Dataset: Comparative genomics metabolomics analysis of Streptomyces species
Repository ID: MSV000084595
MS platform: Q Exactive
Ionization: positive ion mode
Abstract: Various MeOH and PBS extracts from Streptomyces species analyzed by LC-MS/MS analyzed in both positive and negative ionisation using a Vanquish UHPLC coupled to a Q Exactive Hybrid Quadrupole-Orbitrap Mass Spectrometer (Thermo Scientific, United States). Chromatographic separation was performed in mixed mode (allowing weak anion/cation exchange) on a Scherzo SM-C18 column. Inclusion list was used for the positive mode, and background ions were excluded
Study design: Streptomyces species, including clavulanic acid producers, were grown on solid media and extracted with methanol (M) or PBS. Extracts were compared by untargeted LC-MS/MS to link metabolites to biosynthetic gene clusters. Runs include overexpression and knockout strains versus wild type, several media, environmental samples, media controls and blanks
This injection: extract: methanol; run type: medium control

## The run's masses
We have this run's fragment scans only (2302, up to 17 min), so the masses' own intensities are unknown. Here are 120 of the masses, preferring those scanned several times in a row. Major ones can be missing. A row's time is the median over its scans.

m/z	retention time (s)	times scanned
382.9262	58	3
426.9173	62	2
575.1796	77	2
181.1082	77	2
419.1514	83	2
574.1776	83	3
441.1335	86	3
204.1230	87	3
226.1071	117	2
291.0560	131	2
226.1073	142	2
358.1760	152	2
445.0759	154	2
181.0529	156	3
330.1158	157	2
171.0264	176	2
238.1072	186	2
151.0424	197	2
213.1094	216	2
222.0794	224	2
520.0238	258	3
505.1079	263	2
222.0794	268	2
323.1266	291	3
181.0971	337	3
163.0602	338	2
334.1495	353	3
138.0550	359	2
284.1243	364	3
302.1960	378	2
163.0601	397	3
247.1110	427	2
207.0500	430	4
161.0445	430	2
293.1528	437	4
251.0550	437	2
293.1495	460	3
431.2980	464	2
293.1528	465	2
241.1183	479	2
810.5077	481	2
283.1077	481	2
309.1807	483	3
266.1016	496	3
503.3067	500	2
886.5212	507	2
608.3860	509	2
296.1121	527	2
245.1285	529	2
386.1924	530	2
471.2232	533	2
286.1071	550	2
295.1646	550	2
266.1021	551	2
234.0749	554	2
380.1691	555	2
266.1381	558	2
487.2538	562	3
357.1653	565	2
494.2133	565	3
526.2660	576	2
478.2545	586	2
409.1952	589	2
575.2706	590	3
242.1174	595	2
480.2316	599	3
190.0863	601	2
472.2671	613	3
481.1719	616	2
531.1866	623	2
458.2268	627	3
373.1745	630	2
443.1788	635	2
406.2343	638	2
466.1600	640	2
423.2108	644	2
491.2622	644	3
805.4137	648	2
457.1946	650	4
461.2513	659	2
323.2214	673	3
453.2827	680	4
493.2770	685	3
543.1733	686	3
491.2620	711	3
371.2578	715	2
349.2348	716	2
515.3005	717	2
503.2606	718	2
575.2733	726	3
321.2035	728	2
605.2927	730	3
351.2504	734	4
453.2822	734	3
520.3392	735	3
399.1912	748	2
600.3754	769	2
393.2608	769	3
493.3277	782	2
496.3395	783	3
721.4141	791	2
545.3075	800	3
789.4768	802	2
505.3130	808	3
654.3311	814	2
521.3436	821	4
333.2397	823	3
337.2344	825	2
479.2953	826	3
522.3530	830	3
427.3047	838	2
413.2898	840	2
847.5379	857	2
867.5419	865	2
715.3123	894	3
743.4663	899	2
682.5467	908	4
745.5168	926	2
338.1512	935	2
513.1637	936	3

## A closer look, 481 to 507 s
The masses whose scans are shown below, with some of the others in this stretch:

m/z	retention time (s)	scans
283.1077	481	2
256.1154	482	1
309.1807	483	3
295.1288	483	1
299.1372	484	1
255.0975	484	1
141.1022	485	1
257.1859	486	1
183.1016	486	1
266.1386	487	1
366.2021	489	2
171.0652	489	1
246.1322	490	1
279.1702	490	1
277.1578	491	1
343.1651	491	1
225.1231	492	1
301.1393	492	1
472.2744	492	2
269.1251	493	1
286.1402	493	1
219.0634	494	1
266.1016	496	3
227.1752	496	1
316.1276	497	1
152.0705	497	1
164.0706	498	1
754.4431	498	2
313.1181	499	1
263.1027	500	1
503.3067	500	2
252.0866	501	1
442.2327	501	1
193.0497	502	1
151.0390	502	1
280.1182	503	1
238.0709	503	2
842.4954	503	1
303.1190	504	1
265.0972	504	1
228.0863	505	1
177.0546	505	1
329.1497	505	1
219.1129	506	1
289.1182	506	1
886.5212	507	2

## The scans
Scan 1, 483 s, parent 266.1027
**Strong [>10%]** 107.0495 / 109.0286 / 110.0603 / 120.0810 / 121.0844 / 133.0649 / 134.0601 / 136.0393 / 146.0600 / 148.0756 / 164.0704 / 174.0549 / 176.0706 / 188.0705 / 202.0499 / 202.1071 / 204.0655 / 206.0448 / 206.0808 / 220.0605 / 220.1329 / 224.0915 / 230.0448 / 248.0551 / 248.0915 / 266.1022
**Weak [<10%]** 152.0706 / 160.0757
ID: Best ion formula, uncertain: C13H16NO5+. A better scan would help confirm this. Confidence 0.75.
Annotated peaks:
- 266.1022 = C13H16NO5+ (precursor)
- 248.0915 = C13H14NO4+ (H2O lost)
- 224.0915 = C11H14NO4+ (C2H2O lost)
- 220.0605 = C11H10NO4+ (C2H6O lost)
- 206.0808 = C11H12NO3+ (C2H4O2 lost)
- 206.0448 = C10H8NO4+ (C3H8O lost)
- 204.0655 = C11H10NO3+ (C2H6O2 lost)
- 202.0499 = C11H8NO3+
- 188.0705 = C11H10NO2+ (C2H6O3 lost)
- 176.0706 = C10H10NO2+ (C3H6O3 lost)
- 174.0549 = C10H8NO2+ (C3H8O3 lost)
- 164.0704 = C9H10NO2+
- 160.0757 = C10H10NO+
- 152.0706 = C8H10NO2+
- 148.0756 = C9H10NO+
- 146.0600 = C9H8NO+
- 136.0393 = C7H6NO2+
- 134.0601 = C8H8NO+
- 133.0649 = C9H9O+
- 120.0810 = C8H10N+
- 110.0603 = C6H8NO+
- 109.0286 = C6H5O2+
- 107.0495 = C7H7O+

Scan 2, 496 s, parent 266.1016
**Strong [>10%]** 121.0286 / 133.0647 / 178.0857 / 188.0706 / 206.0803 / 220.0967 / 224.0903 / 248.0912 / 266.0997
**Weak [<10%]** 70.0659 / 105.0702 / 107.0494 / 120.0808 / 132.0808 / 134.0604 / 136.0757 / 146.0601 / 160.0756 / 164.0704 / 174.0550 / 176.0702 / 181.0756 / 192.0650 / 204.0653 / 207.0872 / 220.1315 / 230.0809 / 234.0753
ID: Losses from the precursor: H2O to 248.0912, 2 H2O to 230.0809, CH2O2 to 220.0967, C2H4O2 to 206.0803. By mass alone: 160.0756 C10H10NO+, 136.0757 C8H10NO+, 133.0647 C9H9O+, 132.0808 C9H10N+, 120.0808 C8H10N+, 107.0494 C7H7O+, 105.0702 C8H9+. Formula: undetermined. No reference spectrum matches.

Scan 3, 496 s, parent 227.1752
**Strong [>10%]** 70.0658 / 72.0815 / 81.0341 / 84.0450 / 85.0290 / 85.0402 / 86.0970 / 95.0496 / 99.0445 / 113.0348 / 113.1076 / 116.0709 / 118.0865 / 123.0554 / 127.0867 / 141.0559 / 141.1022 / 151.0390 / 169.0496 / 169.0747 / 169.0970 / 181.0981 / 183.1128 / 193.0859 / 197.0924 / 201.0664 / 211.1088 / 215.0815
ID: Best ion formula, uncertain: C12H23N2O2+. This spectrum alone may not be enough to confirm it. Confidence 0.72.
Annotated peaks:
- 183.1128 = C9H15N2O2+ (C3H8 lost)
- 169.0970 = C8H13N2O2+ (C4H10 lost)
- 141.1022 = C7H13N2O+ (C5H10O lost)
- 127.0867 = C6H11N2O+
- 123.0554 = C6H7N2O+
- 118.0865 = C5H12NO2+
- 116.0709 = C5H10NO2+
- 113.1076 = C6H13N2+
- 113.0348 = C4H5N2O2+
- 99.0445 = C5H7O2+
- 95.0496 = C6H7O+
- 86.0970 = C5H12N+
- 85.0402 = C3H5N2O+
- 85.0290 = C4H5O2+
- 84.0450 = C4H6NO+
- 81.0341 = C5H5O+
- 72.0815 = C4H10N+
- 70.0658 = C4H8N+

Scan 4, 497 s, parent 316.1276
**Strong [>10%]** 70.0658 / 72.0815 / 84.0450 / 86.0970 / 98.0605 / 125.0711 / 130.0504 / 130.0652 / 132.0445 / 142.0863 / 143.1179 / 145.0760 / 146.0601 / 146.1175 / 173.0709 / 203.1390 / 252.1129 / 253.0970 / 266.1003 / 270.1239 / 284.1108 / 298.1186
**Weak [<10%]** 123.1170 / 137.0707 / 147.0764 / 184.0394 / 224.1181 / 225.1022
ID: Losses from the precursor: H2O to 298.1186, CH2O2 + H2O to 252.1129. By mass alone: 173.0709 C10H9N2O+, 147.0764 C5H11N2O3+, 146.1175 C7H16NO2+, 146.0601 C9H8NO+, 145.0760 C9H9N2+, 143.1179 C7H15N2O+, 142.0863 C7H12NO2+, 130.0652 C9H8N+, 130.0504 C5H8NO3+, 125.0711 C6H9N2O+, 123.1170 C9H15+, 98.0605 C5H8NO+, 86.0970 C5H12N+, 84.0450 C4H6NO+. Formula: undetermined. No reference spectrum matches.

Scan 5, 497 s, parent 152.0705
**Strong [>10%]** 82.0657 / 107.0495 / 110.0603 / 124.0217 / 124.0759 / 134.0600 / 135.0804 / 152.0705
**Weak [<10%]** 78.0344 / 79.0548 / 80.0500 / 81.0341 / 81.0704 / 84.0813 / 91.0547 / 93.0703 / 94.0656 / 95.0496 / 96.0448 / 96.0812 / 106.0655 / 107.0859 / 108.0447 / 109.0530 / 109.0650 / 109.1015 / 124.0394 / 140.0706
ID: Composition C8H10NO2+; not identified further. Confidence 0.99.
Annotated peaks:
- 152.0705 = C8H10NO2+ (precursor)
- 134.0600 = C8H8NO+ (H2O lost)
- 124.0759 = C7H10NO+ (CO lost)
- 124.0394 = C6H6NO2+ (C2H4 lost)
- 110.0603 = C6H8NO+ (C2H2O lost)
- 109.0650 = C7H9O+ (HNCO lost)
- 108.0447 = C6H6NO+ (C2H4O lost)
- 107.0495 = C7H7O+ (CH3NO lost)
- 106.0655 = C7H8N+ (CH2O2 lost)
- 96.0812 = C6H10N+ (C2O2 lost)
- 96.0448 = C5H6NO+ (C3H4O lost)
- 95.0496 = C6H7O+ (C2H3NO lost)
- 94.0656 = C6H8N+ (C2H2O2 lost)
- 93.0703 = C7H9+ (CHNO2 lost)
- 91.0547 = C7H7+ (CH3NO2 lost)
- 82.0657 = C5H8N+ (C3H2O2 lost)
- 81.0704 = C6H9+ (C2HNO2 lost)
- 81.0341 = C5H5O+ (C3H5NO lost)
- 80.0500 = C5H6N+ (C3H4O2 lost)
- 79.0548 = C6H7+ (C2H3NO2 lost)
- 78.0344 = C5H4N+ (C3H6O2 lost)

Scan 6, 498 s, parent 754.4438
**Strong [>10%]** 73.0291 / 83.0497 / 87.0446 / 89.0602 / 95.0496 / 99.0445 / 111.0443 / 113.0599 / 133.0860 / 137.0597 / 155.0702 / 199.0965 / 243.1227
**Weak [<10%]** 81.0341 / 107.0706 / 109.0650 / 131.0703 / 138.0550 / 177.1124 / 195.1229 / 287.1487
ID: By mass alone: 155.0702 C8H11O3+, 133.0860 C6H13O3+, 113.0599 C6H9O2+, 111.0443 C6H7O2+, 99.0445 C5H7O2+, 95.0496 C6H7O+, 89.0602 C4H9O2+, 87.0446 C4H7O2+, 83.0497 C5H7O+, 81.0341 C5H5O+. Ranked ion formulas (unconfirmed): C32H68NO18+ 0.14. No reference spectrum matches.

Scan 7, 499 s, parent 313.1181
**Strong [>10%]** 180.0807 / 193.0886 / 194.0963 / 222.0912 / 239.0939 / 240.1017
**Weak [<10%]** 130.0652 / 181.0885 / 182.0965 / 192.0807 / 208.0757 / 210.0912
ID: C17H17N2O4+; most likely C17H16N2O4 as [M+H]+. No structure assigned. Confidence 0.88.
Candidates for C17H16N2O4 [M+H]+, with the chance of each:
- O=C(O)C1Cc2c([nH]c3ccccc23)C(c2ccc(CO)o2)N1 (in silico) (17%)
- NC(=O)C1C2C3COC(O3)C(=O)C2C2c3ccccc3C=CN12 (4%)
- other (79%)
Annotated peaks:
- 240.1017 = C15H14NO2+ (C2H3NO2 lost)
- 239.0939 = C15H13NO2+•
- 222.0912 = C15H12NO+ (C2H5NO3 lost)
- 210.0912 = C14H12NO+
- 208.0757 = C14H10NO+
- 194.0963 = C14H12N+
- 193.0886 = C14H11N+•
- 192.0807 = C14H10N+
- 180.0807 = C13H10N+

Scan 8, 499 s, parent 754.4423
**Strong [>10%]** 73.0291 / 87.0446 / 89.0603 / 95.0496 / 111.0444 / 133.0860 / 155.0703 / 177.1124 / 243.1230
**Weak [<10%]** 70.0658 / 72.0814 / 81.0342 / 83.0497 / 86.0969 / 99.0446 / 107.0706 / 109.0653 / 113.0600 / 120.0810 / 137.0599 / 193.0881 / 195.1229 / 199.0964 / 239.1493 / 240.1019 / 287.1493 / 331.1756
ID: By mass alone: 155.0703 C8H11O3+, 137.0599 C8H9O2+, 133.0860 C6H13O3+, 113.0600 C6H9O2+, 111.0444 C6H7O2+, 99.0446 C5H7O2+, 95.0496 C6H7O+, 89.0603 C4H9O2+, 87.0446 C4H7O2+, 83.0497 C5H7O+. Ranked ion formulas (unconfirmed): C32H68NO18+ 0.27; C36H70NO11P2+ 0.16. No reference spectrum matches.

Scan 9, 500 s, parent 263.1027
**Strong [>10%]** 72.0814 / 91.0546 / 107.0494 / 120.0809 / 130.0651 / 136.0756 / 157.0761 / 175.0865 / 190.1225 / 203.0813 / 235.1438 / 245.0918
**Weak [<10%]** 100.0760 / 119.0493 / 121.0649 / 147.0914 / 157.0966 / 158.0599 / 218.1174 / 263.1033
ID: C13H15N2O4+; most likely C13H14N2O4 as [M+H]+. No structure assigned. Confidence 0.95.
Candidates for C13H14N2O4 [M+H]+, with the chance of each:
- O=C(O)CC1NC(=O)C(Cc2ccccc2)NC1=O (20%)
- other (80%)
Annotated peaks:
- 263.1033 = C13H15N2O4+ (precursor)
- 245.0918 = C13H13N2O3+ (H2O lost)
- 203.0813 = C11H11N2O2+ (C2H4O2 lost)
- 175.0865 = C10H11N2O+ (C3H4O3 lost)
- 158.0599 = C10H8NO+
- 157.0761 = C10H9N2+
- 147.0914 = C9H11N2+
- 136.0756 = C8H10NO+
- 130.0651 = C9H8N+
- 120.0809 = C8H10N+
- 119.0493 = C8H7O+
- 107.0494 = C7H7O+
- 100.0760 = C5H10NO+
- 91.0546 = C7H7+
- 72.0814 = C4H10N+

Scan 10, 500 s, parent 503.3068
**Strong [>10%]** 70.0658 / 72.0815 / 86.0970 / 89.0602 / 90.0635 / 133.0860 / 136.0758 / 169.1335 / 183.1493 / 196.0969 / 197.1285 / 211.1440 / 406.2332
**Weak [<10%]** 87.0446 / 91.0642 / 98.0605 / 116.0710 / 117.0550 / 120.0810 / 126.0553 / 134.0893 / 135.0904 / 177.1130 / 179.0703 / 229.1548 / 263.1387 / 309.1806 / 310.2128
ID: By mass alone: 169.1335 C9H17N2O+, 136.0758 C8H10NO+, 133.0860 C6H13O3+, 120.0810 C8H10N+, 116.0710 C5H10NO2+, 98.0605 C5H8NO+, 89.0602 C4H9O2+, 87.0446 C4H7O2+, 86.0970 C5H12N+. Formula: undetermined. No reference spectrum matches.

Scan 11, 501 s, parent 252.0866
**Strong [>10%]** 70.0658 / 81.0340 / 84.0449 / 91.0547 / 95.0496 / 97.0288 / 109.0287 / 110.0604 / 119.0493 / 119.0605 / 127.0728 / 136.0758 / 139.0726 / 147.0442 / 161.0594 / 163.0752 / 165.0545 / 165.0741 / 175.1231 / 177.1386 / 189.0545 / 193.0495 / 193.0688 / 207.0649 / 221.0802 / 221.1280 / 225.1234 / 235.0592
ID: Composition C12H14NO5+; not identified further. Confidence 0.90.
Annotated peaks:
- 207.0649 = C11H11O4+ (CH3NO lost)
- 193.0495 = C10H9O4+ (C2H5NO lost)
- 189.0545 = C11H9O3+ (CH5NO2 lost)
- 165.0545 = C9H9O3+ (C3H5NO2 lost)
- 163.0752 = C10H11O2+ (C2H3NO3 lost)
- 161.0594 = C10H9O2+ (C2H5NO3 lost)
- 147.0442 = C9H7O2+
- 119.0493 = C8H7O+
- 109.0287 = C6H5O2+
- 97.0288 = C5H5O2+
- 95.0496 = C6H7O+
- 91.0547 = C7H7+
- 81.0340 = C5H5O+

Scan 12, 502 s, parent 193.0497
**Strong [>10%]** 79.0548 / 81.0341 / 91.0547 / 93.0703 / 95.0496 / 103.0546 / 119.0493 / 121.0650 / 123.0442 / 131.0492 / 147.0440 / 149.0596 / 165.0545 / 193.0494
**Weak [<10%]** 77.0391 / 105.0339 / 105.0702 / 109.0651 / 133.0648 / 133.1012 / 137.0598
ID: Composition C10H9O4+; not identified further. Confidence 1.00.
Annotated peaks:
- 193.0494 = C10H9O4+ (precursor)
- 165.0545 = C9H9O3+ (CO lost)
- 149.0596 = C9H9O2+ (CO2 lost)
- 147.0440 = C9H7O2+ (CH2O2 lost)
- 137.0598 = C8H9O2+ (C2O2 lost)
- 131.0492 = C9H7O+ (CH2O3 lost)
- 123.0442 = C7H7O2+ (C3H2O2 lost)
- 121.0650 = C8H9O+ (C2O3 lost)
- 119.0493 = C8H7O+ (C2H2O3 lost)
- 105.0702 = C8H9+ (C2O4 lost)
- 103.0546 = C8H7+ (C2H2O4 lost)
- 95.0496 = C6H7O+ (C4H2O3 lost)
- 93.0703 = C7H9+ (C3O4 lost)
- 91.0547 = C7H7+
- 81.0341 = C5H5O+
- 79.0548 = C6H7+

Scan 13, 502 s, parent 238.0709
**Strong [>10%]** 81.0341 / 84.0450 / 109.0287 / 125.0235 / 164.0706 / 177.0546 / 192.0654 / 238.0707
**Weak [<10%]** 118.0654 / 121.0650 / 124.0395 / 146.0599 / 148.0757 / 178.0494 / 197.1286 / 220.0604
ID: C11H12NO5+; most likely C11H11NO5 as [M+H]+. No structure assigned. Confidence 0.84.
Candidates for C11H11NO5 [M+H]+, with the chance of each:
- (5-formylfuran-2-yl)methyl 5-oxopyrrolidine-2-carboxylate, O=Cc1ccc(COC(=O)C2CCC(=O)N2)o1 (19%)
- O=C(CN1C(=O)CCC1C(=O)O)c1ccco1 (4%)
- other (77%)
Annotated peaks:
- 238.0707 = C11H12NO5+ (precursor)
- 220.0604 = C11H10NO4+ (H2O lost)
- 192.0654 = C10H10NO3+ (CH2O2 lost)
- 177.0546 = C10H9O3+ (CH3NO2 lost)
- 164.0706 = C9H10NO2+ (C2H2O3 lost)
- 146.0599 = C9H8NO+ (C2H4O4 lost)
- 125.0235 = C6H5O3+
- 121.0650 = C8H9O+
- 109.0287 = C6H5O2+
- 84.0450 = C4H6NO+
- 81.0341 = C5H5O+

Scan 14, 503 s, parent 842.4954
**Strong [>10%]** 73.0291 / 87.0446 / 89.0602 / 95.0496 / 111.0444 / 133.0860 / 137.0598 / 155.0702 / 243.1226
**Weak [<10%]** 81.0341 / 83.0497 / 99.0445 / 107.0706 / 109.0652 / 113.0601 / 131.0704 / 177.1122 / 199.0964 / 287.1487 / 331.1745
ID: By mass alone: 155.0702 C8H11O3+, 133.0860 C6H13O3+, 113.0601 C6H9O2+, 111.0444 C6H7O2+, 99.0445 C5H7O2+, 95.0496 C6H7O+, 89.0602 C4H9O2+, 87.0446 C4H7O2+, 83.0497 C5H7O+, 81.0341 C5H5O+. Formula: undetermined. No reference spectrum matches.

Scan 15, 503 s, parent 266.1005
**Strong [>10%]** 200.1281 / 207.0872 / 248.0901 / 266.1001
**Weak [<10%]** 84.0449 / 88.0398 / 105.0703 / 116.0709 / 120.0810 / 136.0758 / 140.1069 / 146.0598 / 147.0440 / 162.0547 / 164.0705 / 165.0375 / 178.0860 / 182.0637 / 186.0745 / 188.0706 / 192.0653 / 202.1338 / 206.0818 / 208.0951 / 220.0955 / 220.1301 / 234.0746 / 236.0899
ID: Composition C16H13N2O2+; not identified further. What was isolated is the M+1 isotope of that ion.

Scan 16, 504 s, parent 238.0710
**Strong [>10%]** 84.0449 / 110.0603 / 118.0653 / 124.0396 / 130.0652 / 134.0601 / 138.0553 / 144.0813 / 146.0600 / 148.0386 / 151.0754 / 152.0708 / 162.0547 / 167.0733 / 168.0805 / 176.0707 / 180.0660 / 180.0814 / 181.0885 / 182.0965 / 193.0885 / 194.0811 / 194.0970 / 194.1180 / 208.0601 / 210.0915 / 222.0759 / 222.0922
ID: C11H12NO5+; most likely C11H11NO5 as [M+H]+. No structure assigned. Confidence 0.79.
Annotated peaks:
- 208.0601 = C10H10NO4+ (CH2O lost)
- 194.0811 = C10H12NO3+ (CO2 lost)
- 180.0660 = C9H10NO3+ (C2H2O2 lost)
- 176.0707 = C10H10NO2+ (CH2O3 lost)
- 162.0547 = C9H8NO2+ (C2H4O3 lost)
- 152.0708 = C8H10NO2+ (C3H2O3 lost)
- 151.0754 = C9H11O2+ (C2HNO3 lost)
- 148.0386 = C8H6NO2+ (C3H6O3 lost)
- 146.0600 = C9H8NO+ (C2H4O4 lost)
- 138.0553 = C7H8NO2+
- 134.0601 = C8H8NO+
- 130.0652 = C9H8N+
- 124.0396 = C6H6NO2+
- 118.0653 = C8H8N+
- 110.0603 = C6H8NO+
- 84.0449 = C4H6NO+

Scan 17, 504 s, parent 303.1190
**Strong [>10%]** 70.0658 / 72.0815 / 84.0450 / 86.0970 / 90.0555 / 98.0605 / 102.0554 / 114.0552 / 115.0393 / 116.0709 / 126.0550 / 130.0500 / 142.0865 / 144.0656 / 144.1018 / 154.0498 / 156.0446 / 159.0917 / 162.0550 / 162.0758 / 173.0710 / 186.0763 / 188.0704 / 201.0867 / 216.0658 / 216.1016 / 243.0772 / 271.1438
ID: By mass alone: 154.0498 C7H8NO3+, 144.1018 C7H14NO2+, 144.0656 C6H10NO3+, 142.0865 C7H12NO2+, 130.0500 C5H8NO3+, 126.0550 C6H8NO2+, 116.0709 C5H10NO2+, 115.0393 C5H7O3+, 114.0552 C5H8NO2+, 102.0554 C4H8NO2+, 98.0605 C5H8NO+, 90.0555 C3H8NO2+, 86.0970 C5H12N+, 84.0450 C4H6NO+. Formula: undetermined. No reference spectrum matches.

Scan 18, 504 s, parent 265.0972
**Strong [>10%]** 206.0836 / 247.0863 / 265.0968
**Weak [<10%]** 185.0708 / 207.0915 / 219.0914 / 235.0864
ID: Composition C16H13N2O2+; not identified further. Confidence 1.00.
Annotated peaks:
- 265.0968 = C16H13N2O2+ (precursor)
- 247.0863 = C16H11N2O+ (H2O lost)
- 235.0864 = C15H11N2O+ (CH2O lost)
- 219.0914 = C15H11N2+ (CH2O2 lost)
- 207.0915 = C14H11N2+ (C2H2O2 lost)
- 206.0836 = C14H10N2+•
- 185.0708 = C11H9N2O+ (C5H4O lost)

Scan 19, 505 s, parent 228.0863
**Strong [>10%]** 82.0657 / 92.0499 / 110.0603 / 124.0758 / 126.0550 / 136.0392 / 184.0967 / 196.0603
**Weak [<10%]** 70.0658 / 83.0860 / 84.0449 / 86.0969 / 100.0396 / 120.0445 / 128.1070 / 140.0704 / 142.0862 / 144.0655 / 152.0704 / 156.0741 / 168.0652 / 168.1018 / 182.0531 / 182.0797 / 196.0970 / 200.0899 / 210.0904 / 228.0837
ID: C10H14NO5+; most likely C10H13NO5 as [M+H]+. No structure assigned. Confidence 0.84.
Annotated peaks:
- 196.0603 = C9H10NO4+ (CH4O lost)
- 184.0967 = C9H14NO3+ (CO2 lost)
- 168.0652 = C8H10NO3+ (C2H4O2 lost)
- 152.0704 = C8H10NO2+ (C2H4O3 lost)
- 144.0655 = C6H10NO3+ (C4H4O2 lost)
- 136.0392 = C7H6NO2+ (C3H8O3 lost)
- 126.0550 = C6H8NO2+
- 124.0758 = C7H10NO+
- 120.0445 = C7H6NO+
- 110.0603 = C6H8NO+
- 100.0396 = C4H6NO2+
- 92.0499 = C6H6N+
- 82.0657 = C5H8N+
- 70.0658 = C4H8N+

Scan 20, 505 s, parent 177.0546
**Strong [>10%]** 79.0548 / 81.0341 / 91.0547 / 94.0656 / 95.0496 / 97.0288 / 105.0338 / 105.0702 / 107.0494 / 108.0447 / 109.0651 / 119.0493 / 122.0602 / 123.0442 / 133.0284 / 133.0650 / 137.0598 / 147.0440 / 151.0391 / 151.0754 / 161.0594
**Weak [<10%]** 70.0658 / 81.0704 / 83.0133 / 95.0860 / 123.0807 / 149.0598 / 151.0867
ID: Composition C10H9O3+; not identified further. Confidence 1.00.
Candidates for C10H10O4 [M+H-H2O]+, with the chance of each:
- Piperonyl acetate, CC(=O)OCc1ccc2c(c1)OCO2 (15%)
- other (85%)
Annotated peaks:
- 151.0391 = C8H7O3+ (C2H2 lost)
- 149.0598 = C9H9O2+ (CO lost)
- 147.0440 = C9H7O2+ (CH2O lost)
- 133.0650 = C9H9O+ (CO2 lost)
- 133.0284 = C8H5O2+ (C2H4O lost)
- 123.0442 = C7H7O2+ (C3H2O lost)
- 119.0493 = C8H7O+ (C2H2O2 lost)
- 107.0494 = C7H7O+ (C3H2O2 lost)
- 105.0702 = C8H9+ (C2O3 lost)
- 105.0338 = C7H5O+ (C3H4O2 lost)
- 97.0288 = C5H5O2+ (C5H4O lost)
- 95.0496 = C6H7O+ (C4H2O2 lost)
- 91.0547 = C7H7+ (C3H2O3 lost)
- 83.0133 = C4H3O2+ (C6H6O lost)
- 81.0341 = C5H5O+ (C5H4O2 lost)
- 79.0548 = C6H7+ (C4H2O3 lost)

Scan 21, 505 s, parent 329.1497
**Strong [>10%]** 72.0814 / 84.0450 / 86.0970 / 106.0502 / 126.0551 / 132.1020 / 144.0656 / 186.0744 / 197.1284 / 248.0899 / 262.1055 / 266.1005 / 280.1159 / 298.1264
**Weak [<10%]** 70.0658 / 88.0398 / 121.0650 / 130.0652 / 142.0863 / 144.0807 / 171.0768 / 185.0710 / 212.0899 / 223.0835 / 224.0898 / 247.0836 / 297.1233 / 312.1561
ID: By mass alone: 171.0768 C7H11N2O3+, 144.0807 C10H10N+, 144.0656 C6H10NO3+, 142.0863 C7H12NO2+, 132.1020 C6H14NO2+, 126.0551 C6H8NO2+, 106.0502 C3H8NO3+, 88.0398 C3H6NO2+, 86.0970 C5H12N+, 84.0450 C4H6NO+. Formula: undetermined. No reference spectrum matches.

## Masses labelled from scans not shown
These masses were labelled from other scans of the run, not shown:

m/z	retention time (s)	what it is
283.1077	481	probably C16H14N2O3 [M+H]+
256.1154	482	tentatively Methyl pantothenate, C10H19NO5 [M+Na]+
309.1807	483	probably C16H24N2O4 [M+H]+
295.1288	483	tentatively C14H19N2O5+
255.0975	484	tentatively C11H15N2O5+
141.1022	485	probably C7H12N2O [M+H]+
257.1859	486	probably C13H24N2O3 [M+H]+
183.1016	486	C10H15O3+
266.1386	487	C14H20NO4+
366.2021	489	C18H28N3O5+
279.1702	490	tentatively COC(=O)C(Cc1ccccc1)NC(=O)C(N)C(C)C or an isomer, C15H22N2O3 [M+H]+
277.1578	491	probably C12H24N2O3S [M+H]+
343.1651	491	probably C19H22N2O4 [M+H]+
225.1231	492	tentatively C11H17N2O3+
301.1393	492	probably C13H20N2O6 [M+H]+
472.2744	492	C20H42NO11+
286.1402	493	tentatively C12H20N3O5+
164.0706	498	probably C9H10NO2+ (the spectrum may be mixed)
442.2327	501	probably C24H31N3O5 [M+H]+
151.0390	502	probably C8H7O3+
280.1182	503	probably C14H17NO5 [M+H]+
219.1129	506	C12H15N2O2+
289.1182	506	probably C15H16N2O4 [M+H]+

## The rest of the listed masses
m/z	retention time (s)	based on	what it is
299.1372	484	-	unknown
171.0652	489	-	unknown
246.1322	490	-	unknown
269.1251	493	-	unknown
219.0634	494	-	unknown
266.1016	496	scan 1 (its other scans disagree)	tentatively C13H16NO5+
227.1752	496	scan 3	tentatively C12H23N2O2+
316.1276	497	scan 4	unknown
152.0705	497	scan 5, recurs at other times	C8H10NO2+ (perhaps background, or a peak's tail)
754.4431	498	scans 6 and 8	unknown
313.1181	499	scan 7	probably C17H16N2O4 [M+H]+
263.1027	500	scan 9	probably C13H14N2O4 [M+H]+
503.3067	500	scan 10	unknown
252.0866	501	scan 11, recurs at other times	C12H14NO5+ (perhaps background, or a peak's tail)
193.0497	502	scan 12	C10H9O4+
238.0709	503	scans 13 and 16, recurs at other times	probably C11H11NO5 [M+H]+ (perhaps background, or a peak's tail)
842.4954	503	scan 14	unknown
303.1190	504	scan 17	unknown
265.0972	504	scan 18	C16H13N2O2+
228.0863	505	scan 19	probably C10H13NO5 [M+H]+
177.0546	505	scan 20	C10H9O3+
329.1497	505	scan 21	unknown
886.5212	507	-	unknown